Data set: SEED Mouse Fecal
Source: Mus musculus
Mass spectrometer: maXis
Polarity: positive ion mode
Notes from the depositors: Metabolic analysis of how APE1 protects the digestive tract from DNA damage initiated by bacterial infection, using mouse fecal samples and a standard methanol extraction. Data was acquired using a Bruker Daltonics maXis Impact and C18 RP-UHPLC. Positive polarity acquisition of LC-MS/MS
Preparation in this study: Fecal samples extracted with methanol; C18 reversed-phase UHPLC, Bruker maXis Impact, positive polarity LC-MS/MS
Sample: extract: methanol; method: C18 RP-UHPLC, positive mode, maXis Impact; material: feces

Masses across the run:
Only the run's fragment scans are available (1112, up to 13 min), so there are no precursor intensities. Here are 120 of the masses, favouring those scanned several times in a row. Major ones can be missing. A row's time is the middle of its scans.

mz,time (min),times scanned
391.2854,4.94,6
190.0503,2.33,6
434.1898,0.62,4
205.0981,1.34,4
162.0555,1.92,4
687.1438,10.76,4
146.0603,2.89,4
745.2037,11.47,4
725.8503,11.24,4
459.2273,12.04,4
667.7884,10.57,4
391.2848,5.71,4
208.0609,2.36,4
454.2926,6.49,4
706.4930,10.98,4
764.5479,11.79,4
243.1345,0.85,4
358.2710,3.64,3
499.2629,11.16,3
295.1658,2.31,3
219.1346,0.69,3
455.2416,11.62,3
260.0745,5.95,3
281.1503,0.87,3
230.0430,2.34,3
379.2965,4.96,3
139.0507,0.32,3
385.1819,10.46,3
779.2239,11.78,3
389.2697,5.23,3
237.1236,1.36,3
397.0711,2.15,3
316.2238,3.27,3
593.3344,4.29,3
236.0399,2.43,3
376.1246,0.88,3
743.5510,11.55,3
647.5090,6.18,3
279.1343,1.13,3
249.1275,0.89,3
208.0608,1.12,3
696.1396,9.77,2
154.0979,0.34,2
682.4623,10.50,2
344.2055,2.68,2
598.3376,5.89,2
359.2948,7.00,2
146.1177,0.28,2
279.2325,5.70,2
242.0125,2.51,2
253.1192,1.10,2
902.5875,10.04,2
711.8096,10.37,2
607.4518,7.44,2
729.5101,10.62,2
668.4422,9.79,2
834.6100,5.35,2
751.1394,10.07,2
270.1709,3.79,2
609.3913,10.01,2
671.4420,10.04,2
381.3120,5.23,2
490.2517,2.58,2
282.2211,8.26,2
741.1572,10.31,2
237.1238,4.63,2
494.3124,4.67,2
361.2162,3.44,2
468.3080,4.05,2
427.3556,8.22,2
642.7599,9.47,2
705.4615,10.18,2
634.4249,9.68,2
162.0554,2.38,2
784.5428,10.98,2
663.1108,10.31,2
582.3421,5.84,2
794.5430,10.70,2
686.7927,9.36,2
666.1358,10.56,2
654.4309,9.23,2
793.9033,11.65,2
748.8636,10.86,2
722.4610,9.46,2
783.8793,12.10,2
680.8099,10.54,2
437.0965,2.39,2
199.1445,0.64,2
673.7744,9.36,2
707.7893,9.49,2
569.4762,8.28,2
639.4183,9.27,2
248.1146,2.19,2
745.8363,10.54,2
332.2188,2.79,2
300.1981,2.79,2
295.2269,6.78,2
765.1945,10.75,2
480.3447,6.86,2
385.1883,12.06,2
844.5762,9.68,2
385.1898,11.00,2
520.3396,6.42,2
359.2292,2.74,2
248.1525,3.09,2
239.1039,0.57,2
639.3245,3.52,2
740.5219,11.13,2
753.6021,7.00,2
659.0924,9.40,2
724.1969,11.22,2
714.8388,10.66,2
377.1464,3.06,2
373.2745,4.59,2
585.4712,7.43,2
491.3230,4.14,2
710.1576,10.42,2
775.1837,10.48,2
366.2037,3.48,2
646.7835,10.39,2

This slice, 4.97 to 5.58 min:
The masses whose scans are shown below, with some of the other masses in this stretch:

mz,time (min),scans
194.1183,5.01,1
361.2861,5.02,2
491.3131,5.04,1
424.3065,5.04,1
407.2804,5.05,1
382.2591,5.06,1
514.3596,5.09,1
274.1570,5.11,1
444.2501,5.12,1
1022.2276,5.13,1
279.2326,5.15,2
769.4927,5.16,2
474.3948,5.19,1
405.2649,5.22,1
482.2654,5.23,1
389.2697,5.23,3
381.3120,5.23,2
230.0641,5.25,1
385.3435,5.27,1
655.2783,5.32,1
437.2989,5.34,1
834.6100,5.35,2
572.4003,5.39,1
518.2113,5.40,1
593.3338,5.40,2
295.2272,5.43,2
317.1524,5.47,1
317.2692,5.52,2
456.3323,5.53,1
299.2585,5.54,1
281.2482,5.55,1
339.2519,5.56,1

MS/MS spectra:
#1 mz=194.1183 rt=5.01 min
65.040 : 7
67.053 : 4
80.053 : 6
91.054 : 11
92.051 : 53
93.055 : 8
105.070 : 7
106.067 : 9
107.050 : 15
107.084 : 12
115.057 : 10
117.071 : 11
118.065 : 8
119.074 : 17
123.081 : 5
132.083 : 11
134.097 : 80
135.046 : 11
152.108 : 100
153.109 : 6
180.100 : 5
[M+H]+ of C11H15NO2, probably fusaric acid methyl ester, CCCCc1ccc(C(=O)OC)nc1. Class: Pyridines and derivatives.
Structure candidates for C11H15NO2 [M+H]+, most likely first:
  0.77 fusaric acid methyl ester, CCCCc1ccc(C(=O)OC)nc1
  0.23 something else
Fragment ions:
  91.054 C7H7+
  92.051 C6H6N+
  105.070 C8H9+ (C3H7NO2 lost)
  107.050 C7H7O+ (C4H9NO lost)
  117.071 C9H9+ (C2H7NO2 lost)
  118.065 C8H8N+ (C3H8O2 lost)
  119.074 C8H9N+•
  123.081 C8H11O+ (C3H5NO lost)
  134.097 C9H12N+ from *c1ccc(CCCC)cn1
  152.108 C9H14NO+ (C2H2O lost)

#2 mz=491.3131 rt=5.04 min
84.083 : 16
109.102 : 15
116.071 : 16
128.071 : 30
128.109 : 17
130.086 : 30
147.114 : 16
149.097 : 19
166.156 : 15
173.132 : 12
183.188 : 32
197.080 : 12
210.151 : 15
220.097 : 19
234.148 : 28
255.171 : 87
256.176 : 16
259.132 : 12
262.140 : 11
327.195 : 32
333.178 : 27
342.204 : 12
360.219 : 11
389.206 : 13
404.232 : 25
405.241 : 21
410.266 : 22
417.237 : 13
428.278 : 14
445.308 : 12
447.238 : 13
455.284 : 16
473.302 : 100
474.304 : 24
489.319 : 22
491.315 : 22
C27H43N2O6+; most likely C27H42N2O6 as [M+H]+. No structure assigned.
Fragment ions:
  109.102 C8H13+
  116.071 C5H10NO2+
  128.071 C6H10NO2+
  130.086 C6H12NO2+
  149.097 C10H13O+
  197.080 C10H13O4+
  210.151 C12H20NO2+
  220.097 C12H14NO3+
  234.148 C14H20NO2+
  255.171 C13H23N2O3+
  259.132 C16H19O3+
  327.195 C21H27O3+
  342.204 C18H30O6+•
  360.219 C21H30NO4+
  389.206 C21H29N2O5+
  404.232 C22H32N2O5+•
  405.241 C22H33N2O5+ (C5H10O lost)
  410.266 C23H38O6+•
  417.237 C23H33N2O5+ (C4H10O lost)
  428.278 C26H38NO4+ (CH5NO2 lost)
  445.308 C26H41N2O4+ (CH2O2 lost)
  473.302 C27H41N2O5+ (H2O lost)
  491.315 precursor

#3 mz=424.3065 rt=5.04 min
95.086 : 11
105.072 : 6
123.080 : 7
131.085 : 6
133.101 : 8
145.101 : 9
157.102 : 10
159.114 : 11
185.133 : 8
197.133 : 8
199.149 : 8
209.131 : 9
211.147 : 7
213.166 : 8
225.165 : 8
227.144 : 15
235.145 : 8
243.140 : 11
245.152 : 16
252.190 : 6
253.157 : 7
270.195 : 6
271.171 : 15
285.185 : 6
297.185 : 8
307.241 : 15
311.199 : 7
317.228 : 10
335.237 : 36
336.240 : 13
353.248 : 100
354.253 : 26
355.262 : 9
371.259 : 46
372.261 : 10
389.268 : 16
[M+NH4]+ of C24H38O5; best candidate, uncertain: 7-Ketodeoxycholic acid, CC(CCC(=O)O)C1CCC2C3C(=O)CC4CC(O)CCC4(C)C3CC(O)C12C. Class: Steroids and steroid derivatives.
Structure candidates for C24H38O5 [M+NH4]+, most likely first:
  0.65 7-Ketodeoxycholic acid, CC(CCC(=O)O)C1CCC2C3C(=O)CC4CC(O)CCC4(C)C3CC(O)C12C
  0.35 something else
Fragment ions:
  95.086 C7H11+
  123.080 C8H11O+
  131.085 C10H11+
  133.101 C10H13+
  145.101 C11H13+
  157.102 C12H13+
  185.133 C14H17+
  197.133 C15H17+
  199.149 C15H19+
  225.165 C17H21+
  227.144 C16H19O+
  307.241 C23H31+
  335.237 C24H31O+
  353.248 C24H33O2+
  371.259 C24H35O3+ (2 H2O + NH3 lost)
  389.268 C24H37O4+ (H2O + NH3 lost)

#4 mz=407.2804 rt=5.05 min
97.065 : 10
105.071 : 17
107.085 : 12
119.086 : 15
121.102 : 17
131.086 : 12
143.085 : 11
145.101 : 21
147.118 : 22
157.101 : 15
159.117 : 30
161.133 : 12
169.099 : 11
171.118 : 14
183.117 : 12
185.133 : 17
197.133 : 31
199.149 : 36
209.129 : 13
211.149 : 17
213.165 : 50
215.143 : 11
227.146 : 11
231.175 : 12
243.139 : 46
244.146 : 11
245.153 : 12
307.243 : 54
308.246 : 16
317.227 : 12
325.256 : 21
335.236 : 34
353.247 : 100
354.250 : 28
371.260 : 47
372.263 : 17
Comes out with scan 3, and the two masses fit one molecule, C24H38O5, as [M+NH4]+ there and [M+H]+ here. Going by this scan only: Level 2: 3-alpha-7-beta-12-keto | C24H38O5 | [M+H]+ | CC(CCC(=O)O)C1CCC2C3C(O)CC4CC(O)CCC4(C)C3CC(=O)C12C. Compound class: Steroids and steroid derivatives.
Fragment ions:
  105.071 C8H9+
  107.085 C8H11+
  119.086 C9H11+
  121.102 C9H13+
  131.086 C10H11+
  143.085 C11H11+
  145.101 C11H13+
  147.118 C11H15+
  157.101 C12H13+
  159.117 C12H15+
  161.133 C12H17+
  171.118 C13H15+
  183.117 C14H15+
  185.133 C14H17+
  197.133 C15H17+
  199.149 C15H19+
  211.149 C16H19+
  213.165 C16H21+
  231.175 C16H23O+
  245.153 C16H21O2+
  307.243 C23H31+
  317.227 C24H29+
  335.236 C24H31O+
  353.247 C24H33O2+ (3 H2O lost)
  371.260 C24H35O3+ (2 H2O lost)

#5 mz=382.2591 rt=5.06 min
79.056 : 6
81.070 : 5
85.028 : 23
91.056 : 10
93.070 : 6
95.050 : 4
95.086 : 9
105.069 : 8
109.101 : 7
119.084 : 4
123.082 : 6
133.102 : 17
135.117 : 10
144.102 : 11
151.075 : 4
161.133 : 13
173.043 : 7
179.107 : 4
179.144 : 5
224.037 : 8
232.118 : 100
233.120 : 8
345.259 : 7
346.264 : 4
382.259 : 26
A weak lead: CAR 14:3;O, C21H35NO5, [M+H]+.
Fragment ions:
  81.070 C6H9+
  85.028 C4H5O2+
  93.070 C7H9+
  95.050 C6H7O+
  95.086 C7H11+
  105.069 C8H9+
  109.101 C8H13+
  133.102 C10H13+
  135.117 C10H15+
  144.102 C7H14NO2+
  151.075 C9H11O2+
  161.133 C12H17+
  179.107 C11H15O2+
  179.144 C12H19O+
  232.118 C10H18NO5+
  382.259 precursor

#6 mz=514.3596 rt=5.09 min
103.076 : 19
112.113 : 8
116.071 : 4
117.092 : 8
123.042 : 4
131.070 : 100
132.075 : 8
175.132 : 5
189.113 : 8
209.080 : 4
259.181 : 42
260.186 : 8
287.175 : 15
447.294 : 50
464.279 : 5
Best ion formula, uncertain: C24H52NO10+. A better scan would help confirm this.
Structure candidates for C24H48O10 [M+NH4]+, most likely first:
  0.12 CC(O)COC(C)COC(C)COC(C)COC(C)COC(C)COC(C)COC(C)C(=O)O (in silico)
  0.88 something else
Fragment ions:
  103.076 C5H11O2+
  117.092 C6H13O2+
  131.070 C6H11O3+
  175.132 C9H19O3+
  189.113 C9H17O4+
  209.080 C11H13O4+
  447.294 C23H43O8+

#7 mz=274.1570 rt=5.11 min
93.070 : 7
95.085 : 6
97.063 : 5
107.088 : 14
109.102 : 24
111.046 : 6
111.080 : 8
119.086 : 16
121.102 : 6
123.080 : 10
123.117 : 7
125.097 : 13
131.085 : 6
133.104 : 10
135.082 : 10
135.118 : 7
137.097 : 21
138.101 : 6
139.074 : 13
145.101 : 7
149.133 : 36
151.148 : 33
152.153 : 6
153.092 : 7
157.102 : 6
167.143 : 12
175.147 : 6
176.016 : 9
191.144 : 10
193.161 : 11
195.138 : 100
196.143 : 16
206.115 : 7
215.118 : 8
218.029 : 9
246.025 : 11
Small ions: 157.102 C12H13+, 153.092 C9H13O2+, 151.148 C11H19+, 149.133 C11H17+, 145.101 C11H13+, 137.097 C9H13O+, 135.118 C10H15+, 131.085 C10H11+, 125.097 C8H13O+, 123.117 C9H15+, 121.102 C9H13+, 119.086 C9H11+, 109.102 C8H13+, 93.070 C7H9+.

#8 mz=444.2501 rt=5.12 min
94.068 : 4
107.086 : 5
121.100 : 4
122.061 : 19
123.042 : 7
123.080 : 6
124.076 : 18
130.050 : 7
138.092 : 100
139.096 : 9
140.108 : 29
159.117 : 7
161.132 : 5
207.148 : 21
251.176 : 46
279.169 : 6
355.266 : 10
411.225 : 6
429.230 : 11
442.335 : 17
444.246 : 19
Small ions: 159.117 C12H15+, 130.050 C5H8NO3+, 122.061 C7H8NO+, 107.086 C8H11+.

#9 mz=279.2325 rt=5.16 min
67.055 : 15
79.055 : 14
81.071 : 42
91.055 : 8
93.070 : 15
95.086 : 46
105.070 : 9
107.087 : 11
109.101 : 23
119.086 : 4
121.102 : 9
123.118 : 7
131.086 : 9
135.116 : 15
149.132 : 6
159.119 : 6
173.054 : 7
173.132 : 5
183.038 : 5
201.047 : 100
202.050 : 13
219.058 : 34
Composition C18H31O2+; not identified further.
Fragment ions:
  67.055 C5H7+
  79.055 C6H7+
  81.071 C6H9+
  91.055 C7H7+
  93.070 C7H9+
  95.086 C7H11+
  105.070 C8H9+
  107.087 C8H11+
  109.101 C8H13+
  119.086 C9H11+
  121.102 C9H13+
  123.118 C9H15+
  131.086 C10H11+

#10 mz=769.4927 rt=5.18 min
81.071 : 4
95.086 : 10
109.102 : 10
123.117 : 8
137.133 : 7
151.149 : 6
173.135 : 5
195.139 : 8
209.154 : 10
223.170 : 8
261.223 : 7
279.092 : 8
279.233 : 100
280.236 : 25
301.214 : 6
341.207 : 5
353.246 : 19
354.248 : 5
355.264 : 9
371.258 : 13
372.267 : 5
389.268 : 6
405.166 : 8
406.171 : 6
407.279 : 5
Small ions: 151.149 C11H19+, 137.133 C10H17+, 123.117 C9H15+, 109.102 C8H13+, 95.086 C7H11+.

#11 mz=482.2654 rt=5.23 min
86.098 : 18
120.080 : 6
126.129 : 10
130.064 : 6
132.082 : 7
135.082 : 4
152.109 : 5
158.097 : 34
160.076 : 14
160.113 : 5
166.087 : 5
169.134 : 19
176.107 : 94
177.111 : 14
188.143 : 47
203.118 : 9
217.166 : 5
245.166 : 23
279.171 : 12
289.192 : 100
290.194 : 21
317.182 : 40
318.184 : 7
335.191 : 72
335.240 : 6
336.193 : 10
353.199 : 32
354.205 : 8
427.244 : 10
Small ions: 158.097 C11H12N+, 132.082 C9H10N+, 126.129 C8H16N+, 120.080 C8H10N+.

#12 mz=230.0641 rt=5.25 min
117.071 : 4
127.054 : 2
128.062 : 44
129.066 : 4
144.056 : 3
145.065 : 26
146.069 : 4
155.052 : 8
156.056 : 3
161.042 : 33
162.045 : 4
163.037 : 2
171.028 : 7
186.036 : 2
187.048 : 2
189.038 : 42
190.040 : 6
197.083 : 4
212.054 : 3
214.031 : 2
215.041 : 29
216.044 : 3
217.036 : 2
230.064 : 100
Composition C13H12NOS+; not identified further.
Fragment ions:
  127.054 C10H7+
  128.062 C10H8+•
  145.065 C10H9O+ (C3H3NS lost)
  161.042 C10H9S+ (C3H3NO lost)
  189.038 C11H9OS+ (C2H3N lost)
  212.054 C13H10NS+ (H2O lost)
  214.031 C12H8NOS+ (CH4 lost)
  215.041 C12H9NOS+•
  230.064 precursor

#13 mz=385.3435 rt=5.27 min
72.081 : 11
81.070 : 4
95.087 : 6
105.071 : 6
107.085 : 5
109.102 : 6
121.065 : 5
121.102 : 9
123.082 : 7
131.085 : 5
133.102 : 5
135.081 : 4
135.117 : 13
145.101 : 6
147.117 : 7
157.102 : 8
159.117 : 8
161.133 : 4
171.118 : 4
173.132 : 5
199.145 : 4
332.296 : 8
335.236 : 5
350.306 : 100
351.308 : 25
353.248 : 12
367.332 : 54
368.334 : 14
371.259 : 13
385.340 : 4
Best ion formula, uncertain: C22H45N2O3+.
Fragment ions:
  72.081 C4H10N+
  81.070 C6H9+
  105.071 C8H9+
  107.085 C8H11+
  109.102 C8H13+
  121.065 C8H9O+
  121.102 C9H13+
  133.102 C10H13+
  135.081 C9H11O+
  135.117 C10H15+
  145.101 C11H13+
  147.117 C11H15+
  157.102 C12H13+
  159.117 C12H15+
  161.133 C12H17+
  171.118 C13H15+
  173.132 C13H17+
  199.145 C10H19N2O2+
  332.296 C22H38NO+ (2 H2O + NH3 lost)
  350.306 C22H40NO2+ (H2O + NH3 lost)
  367.332 C22H43N2O2+ (H2O lost)
  385.340 precursor

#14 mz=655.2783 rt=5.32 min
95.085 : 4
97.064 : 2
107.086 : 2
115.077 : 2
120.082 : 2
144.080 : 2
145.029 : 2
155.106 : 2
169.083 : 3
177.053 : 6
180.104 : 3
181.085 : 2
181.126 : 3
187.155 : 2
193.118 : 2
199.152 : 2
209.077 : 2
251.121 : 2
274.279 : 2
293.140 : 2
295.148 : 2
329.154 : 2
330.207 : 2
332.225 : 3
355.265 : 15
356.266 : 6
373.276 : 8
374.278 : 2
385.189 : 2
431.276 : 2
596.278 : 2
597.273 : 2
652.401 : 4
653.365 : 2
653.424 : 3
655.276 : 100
Small ions: 107.086 C8H11+, 95.085 C7H11+.

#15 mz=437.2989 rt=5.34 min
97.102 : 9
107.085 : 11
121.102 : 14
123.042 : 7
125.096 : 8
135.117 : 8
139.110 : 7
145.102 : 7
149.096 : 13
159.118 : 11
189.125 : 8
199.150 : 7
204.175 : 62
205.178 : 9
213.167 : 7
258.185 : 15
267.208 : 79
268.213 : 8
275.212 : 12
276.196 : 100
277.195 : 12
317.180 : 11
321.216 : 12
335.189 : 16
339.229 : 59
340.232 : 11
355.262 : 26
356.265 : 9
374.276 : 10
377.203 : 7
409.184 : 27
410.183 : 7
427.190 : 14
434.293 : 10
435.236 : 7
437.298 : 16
Best ion formula, uncertain: C24H41N2O5+. A better scan would help confirm this.
Fragment ions:
  97.102 C7H13+
  107.085 C8H11+
  121.102 C9H13+
  125.096 C8H13O+
  135.117 C10H15+
  145.102 C11H13+
  149.096 C10H13O+
  159.118 C12H15+
  199.150 C15H19+
  204.175 C14H22N+
  258.185 C17H24NO+
  267.208 C15H27N2O2+
  275.212 C17H27N2O+
  276.196 C17H26NO2+
  277.195 C21H25+
  321.216 C18H29N2O3+
  339.229 C18H31N2O4+ (C6H10O lost)
  437.298 precursor

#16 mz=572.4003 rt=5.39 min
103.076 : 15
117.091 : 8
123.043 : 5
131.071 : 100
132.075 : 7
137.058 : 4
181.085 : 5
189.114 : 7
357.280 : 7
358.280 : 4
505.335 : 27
C27H58NO11+; most likely C27H54O11 as [M+NH4]+. No structure assigned.
Structure candidates for C27H54O11 [M+NH4]+, most likely first:
  0.16 CC(O)COC(C)COC(C)COC(C)COC(C)COC(C)COC(C)COC(C)COC(C)C(=O)O (in silico)
  0.15 CC(O)COC(C)COC(C)COC(C)C(=O)OC(C)COC(C)COC(C)COC(C)COC(C)CO
  0.04 CC(O)COC(C)COC(C)COC(C)COC(C)COC(C)COC(C)COC(C)COCCC(=O)O
  0.65 something else
Fragment ions:
  103.076 C5H11O2+
  117.091 C6H13O2+
  131.071 C6H11O3+
  189.114 C9H17O4+
  505.335 C26H49O9+

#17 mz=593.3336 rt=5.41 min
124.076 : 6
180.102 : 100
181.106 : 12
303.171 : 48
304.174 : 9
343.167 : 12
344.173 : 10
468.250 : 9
Appears at about the same time as scan 16, and together they fit one molecule, C27H54O11, as [M+NH4]+ there and [M+K]+ here. Going by this scan only: [M+H]+ of C33H44N4O6; best candidate, uncertain: Urobilinogen, CCC1=C(C)C(Cc2[nH]c(Cc3[nH]c(CC4NC(=O)C(C)=C4CC)c(C)c3CCC(=O)O)c(CCC(=O)O)c2C)NC1=O. Class: Tetrapyrroles and derivatives.
Structure candidates for C33H44N4O6 [M+H]+, most likely first:
  0.65 Urobilinogen, CCC1=C(C)C(Cc2[nH]c(Cc3[nH]c(CC4NC(=O)C(C)=C4CC)c(C)c3CCC(=O)O)c(CCC(=O)O)c2C)NC1=O
  0.06 CCC1=C(C)C(Cc2[nH]c(Cc3[nH]c(CC4NC(=O)C(CC)=C4C)c(C)c3CCC(=O)O)c(CCC(=O)O)c2C)NC1=O
  0.29 something else
Fragment ions:
  124.076 C7H10NO+
  180.102 C10H14NO2+
  303.171 C17H23N2O3+
  343.167 C19H23N2O4+
  468.250 C26H34N3O5+

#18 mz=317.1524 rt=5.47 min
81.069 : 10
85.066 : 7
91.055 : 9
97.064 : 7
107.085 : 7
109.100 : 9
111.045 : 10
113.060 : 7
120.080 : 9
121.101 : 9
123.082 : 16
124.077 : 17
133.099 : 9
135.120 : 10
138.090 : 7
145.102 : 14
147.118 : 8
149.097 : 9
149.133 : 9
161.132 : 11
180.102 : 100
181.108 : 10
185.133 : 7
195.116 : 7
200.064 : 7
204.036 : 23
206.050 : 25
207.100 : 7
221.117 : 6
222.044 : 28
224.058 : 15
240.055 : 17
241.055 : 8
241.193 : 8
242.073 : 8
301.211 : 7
Small ions: 149.133 C11H17+, 149.097 C10H13O+, 147.118 C11H15+, 145.102 C11H13+, 121.101 C9H13+, 120.080 C8H10N+, 111.045 C6H7O2+, 107.085 C8H11+, 91.055 C7H7+.

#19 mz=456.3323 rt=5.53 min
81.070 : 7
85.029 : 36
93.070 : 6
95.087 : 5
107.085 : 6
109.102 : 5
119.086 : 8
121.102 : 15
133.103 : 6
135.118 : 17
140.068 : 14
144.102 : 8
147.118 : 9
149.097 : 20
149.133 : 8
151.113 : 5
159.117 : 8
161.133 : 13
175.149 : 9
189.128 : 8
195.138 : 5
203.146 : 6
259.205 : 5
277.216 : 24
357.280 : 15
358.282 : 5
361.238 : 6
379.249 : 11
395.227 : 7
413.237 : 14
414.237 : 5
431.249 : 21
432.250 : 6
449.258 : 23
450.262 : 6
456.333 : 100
Level 3: CAR 18:2;O2 | C25H45NO6 | [M+H]+. The places of the oxygens and of any double bond are not determined.
Fragment ions:
  81.070 C6H9+
  85.029 C4H5O2+
  93.070 C7H9+
  107.085 C8H11+
  109.102 C8H13+
  119.086 C9H11+
  121.102 C9H13+
  135.118 C10H15+
  144.102 C7H14NO2+
  147.118 C11H15+
  149.097 C10H13O+
  149.133 C11H17+
  159.117 C12H15+
  161.133 C12H17+
  175.149 C13H19+
  189.128 C13H17O+
  195.138 C12H19O2+
  277.216 C18H29O2+
  357.280 C24H37O2+
  361.238 C22H33O4+
  379.249 C22H35O5+
  456.333 precursor

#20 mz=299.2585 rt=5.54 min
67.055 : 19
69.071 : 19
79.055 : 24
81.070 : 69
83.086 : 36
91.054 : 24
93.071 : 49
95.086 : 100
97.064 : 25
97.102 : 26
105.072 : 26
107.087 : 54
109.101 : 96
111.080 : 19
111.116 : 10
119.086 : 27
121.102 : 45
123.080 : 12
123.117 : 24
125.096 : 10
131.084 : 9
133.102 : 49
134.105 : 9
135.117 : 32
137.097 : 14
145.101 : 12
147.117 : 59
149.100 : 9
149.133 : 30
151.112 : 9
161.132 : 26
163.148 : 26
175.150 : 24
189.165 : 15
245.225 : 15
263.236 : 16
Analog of FA 18:2;O; mass difference +2.0157, +H2. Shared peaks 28, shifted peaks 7. That gives C18H34O3 ([M+H]+). Reads as two more hydrogens (a reduced form). The formula is firmer than the structure.
Fragment ions:
  67.055 C5H7+
  69.071 C5H9+
  79.055 C6H7+
  81.070 C6H9+
  83.086 C6H11+
  91.054 C7H7+
  93.071 C7H9+
  95.086 C7H11+
  97.064 C6H9O+
  97.102 C7H13+
  107.087 C8H11+
  109.101 C8H13+
  111.080 C7H11O+
  111.116 C8H15+
  119.086 C9H11+
  121.102 C9H13+
  123.117 C9H15+
  125.096 C8H13O+
  133.102 C10H13+
  135.117 C10H15+
  137.097 C9H13O+
  145.101 C11H13+
  147.117 C11H15+
  149.133 C11H17+
  161.132 C12H17+
  163.148 C12H19+

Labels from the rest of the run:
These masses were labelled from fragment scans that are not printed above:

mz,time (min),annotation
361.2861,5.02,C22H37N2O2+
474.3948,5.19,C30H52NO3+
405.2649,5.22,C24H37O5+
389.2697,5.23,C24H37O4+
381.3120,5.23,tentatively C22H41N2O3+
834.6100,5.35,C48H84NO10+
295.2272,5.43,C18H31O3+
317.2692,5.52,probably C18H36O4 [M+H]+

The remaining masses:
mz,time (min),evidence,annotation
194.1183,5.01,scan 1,"likely fusaric acid methyl ester, C11H15NO2 [M+H]+"
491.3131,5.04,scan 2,probably C27H42N2O6 [M+H]+
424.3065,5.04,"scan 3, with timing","tentatively 7-Ketodeoxycholic acid, C24H38O5 [M+NH4]+, though it may just be [M+NH4]+ of the molecule that gives 407.2804 (putatively 3-alpha-7-beta-12-keto)"
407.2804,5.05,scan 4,"putatively 3-alpha-7-beta-12-keto, C24H38O5 [M+H]+"
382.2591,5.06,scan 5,"tentatively CAR 14:3;O, C21H35NO5 [M+H]+"
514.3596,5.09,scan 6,tentatively C24H52NO10+
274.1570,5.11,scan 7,no label
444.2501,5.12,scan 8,no label
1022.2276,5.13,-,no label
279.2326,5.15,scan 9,C18H31O2+
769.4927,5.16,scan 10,no label
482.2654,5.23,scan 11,no label
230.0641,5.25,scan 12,C13H12NOS+
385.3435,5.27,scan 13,tentatively C22H45N2O3+
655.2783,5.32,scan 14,no label
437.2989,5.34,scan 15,tentatively C24H41N2O5+
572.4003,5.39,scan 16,probably C27H54O11 [M+NH4]+
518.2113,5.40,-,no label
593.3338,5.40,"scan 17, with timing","tentatively Urobilinogen, C33H44N4O6 [M+H]+, though it may just be [M+K]+ of the molecule that gives 572.4003 (C27H54O11)"
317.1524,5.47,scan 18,no label
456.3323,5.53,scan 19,"CAR 18:2;O2, C25H45NO6 [M+H]+"
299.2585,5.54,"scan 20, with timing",probably [M+H-H2O]+ of the molecule that gives 317.2692 (C18H36O4)
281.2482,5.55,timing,probably [M+H-2H2O]+ of the molecule that gives 317.2692 (C18H36O4)
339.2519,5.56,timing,probably [M+Na]+ of the molecule that gives 317.2692 (C18H36O4)

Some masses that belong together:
- At 5.52 min, 4 masses probably come from one molecule, C18H36O4: 317.2692 [M+H]+, 339.2519 [M+Na]+, 299.2585 [M+H-H2O]+ and 281.2482 [M+H-2H2O]+.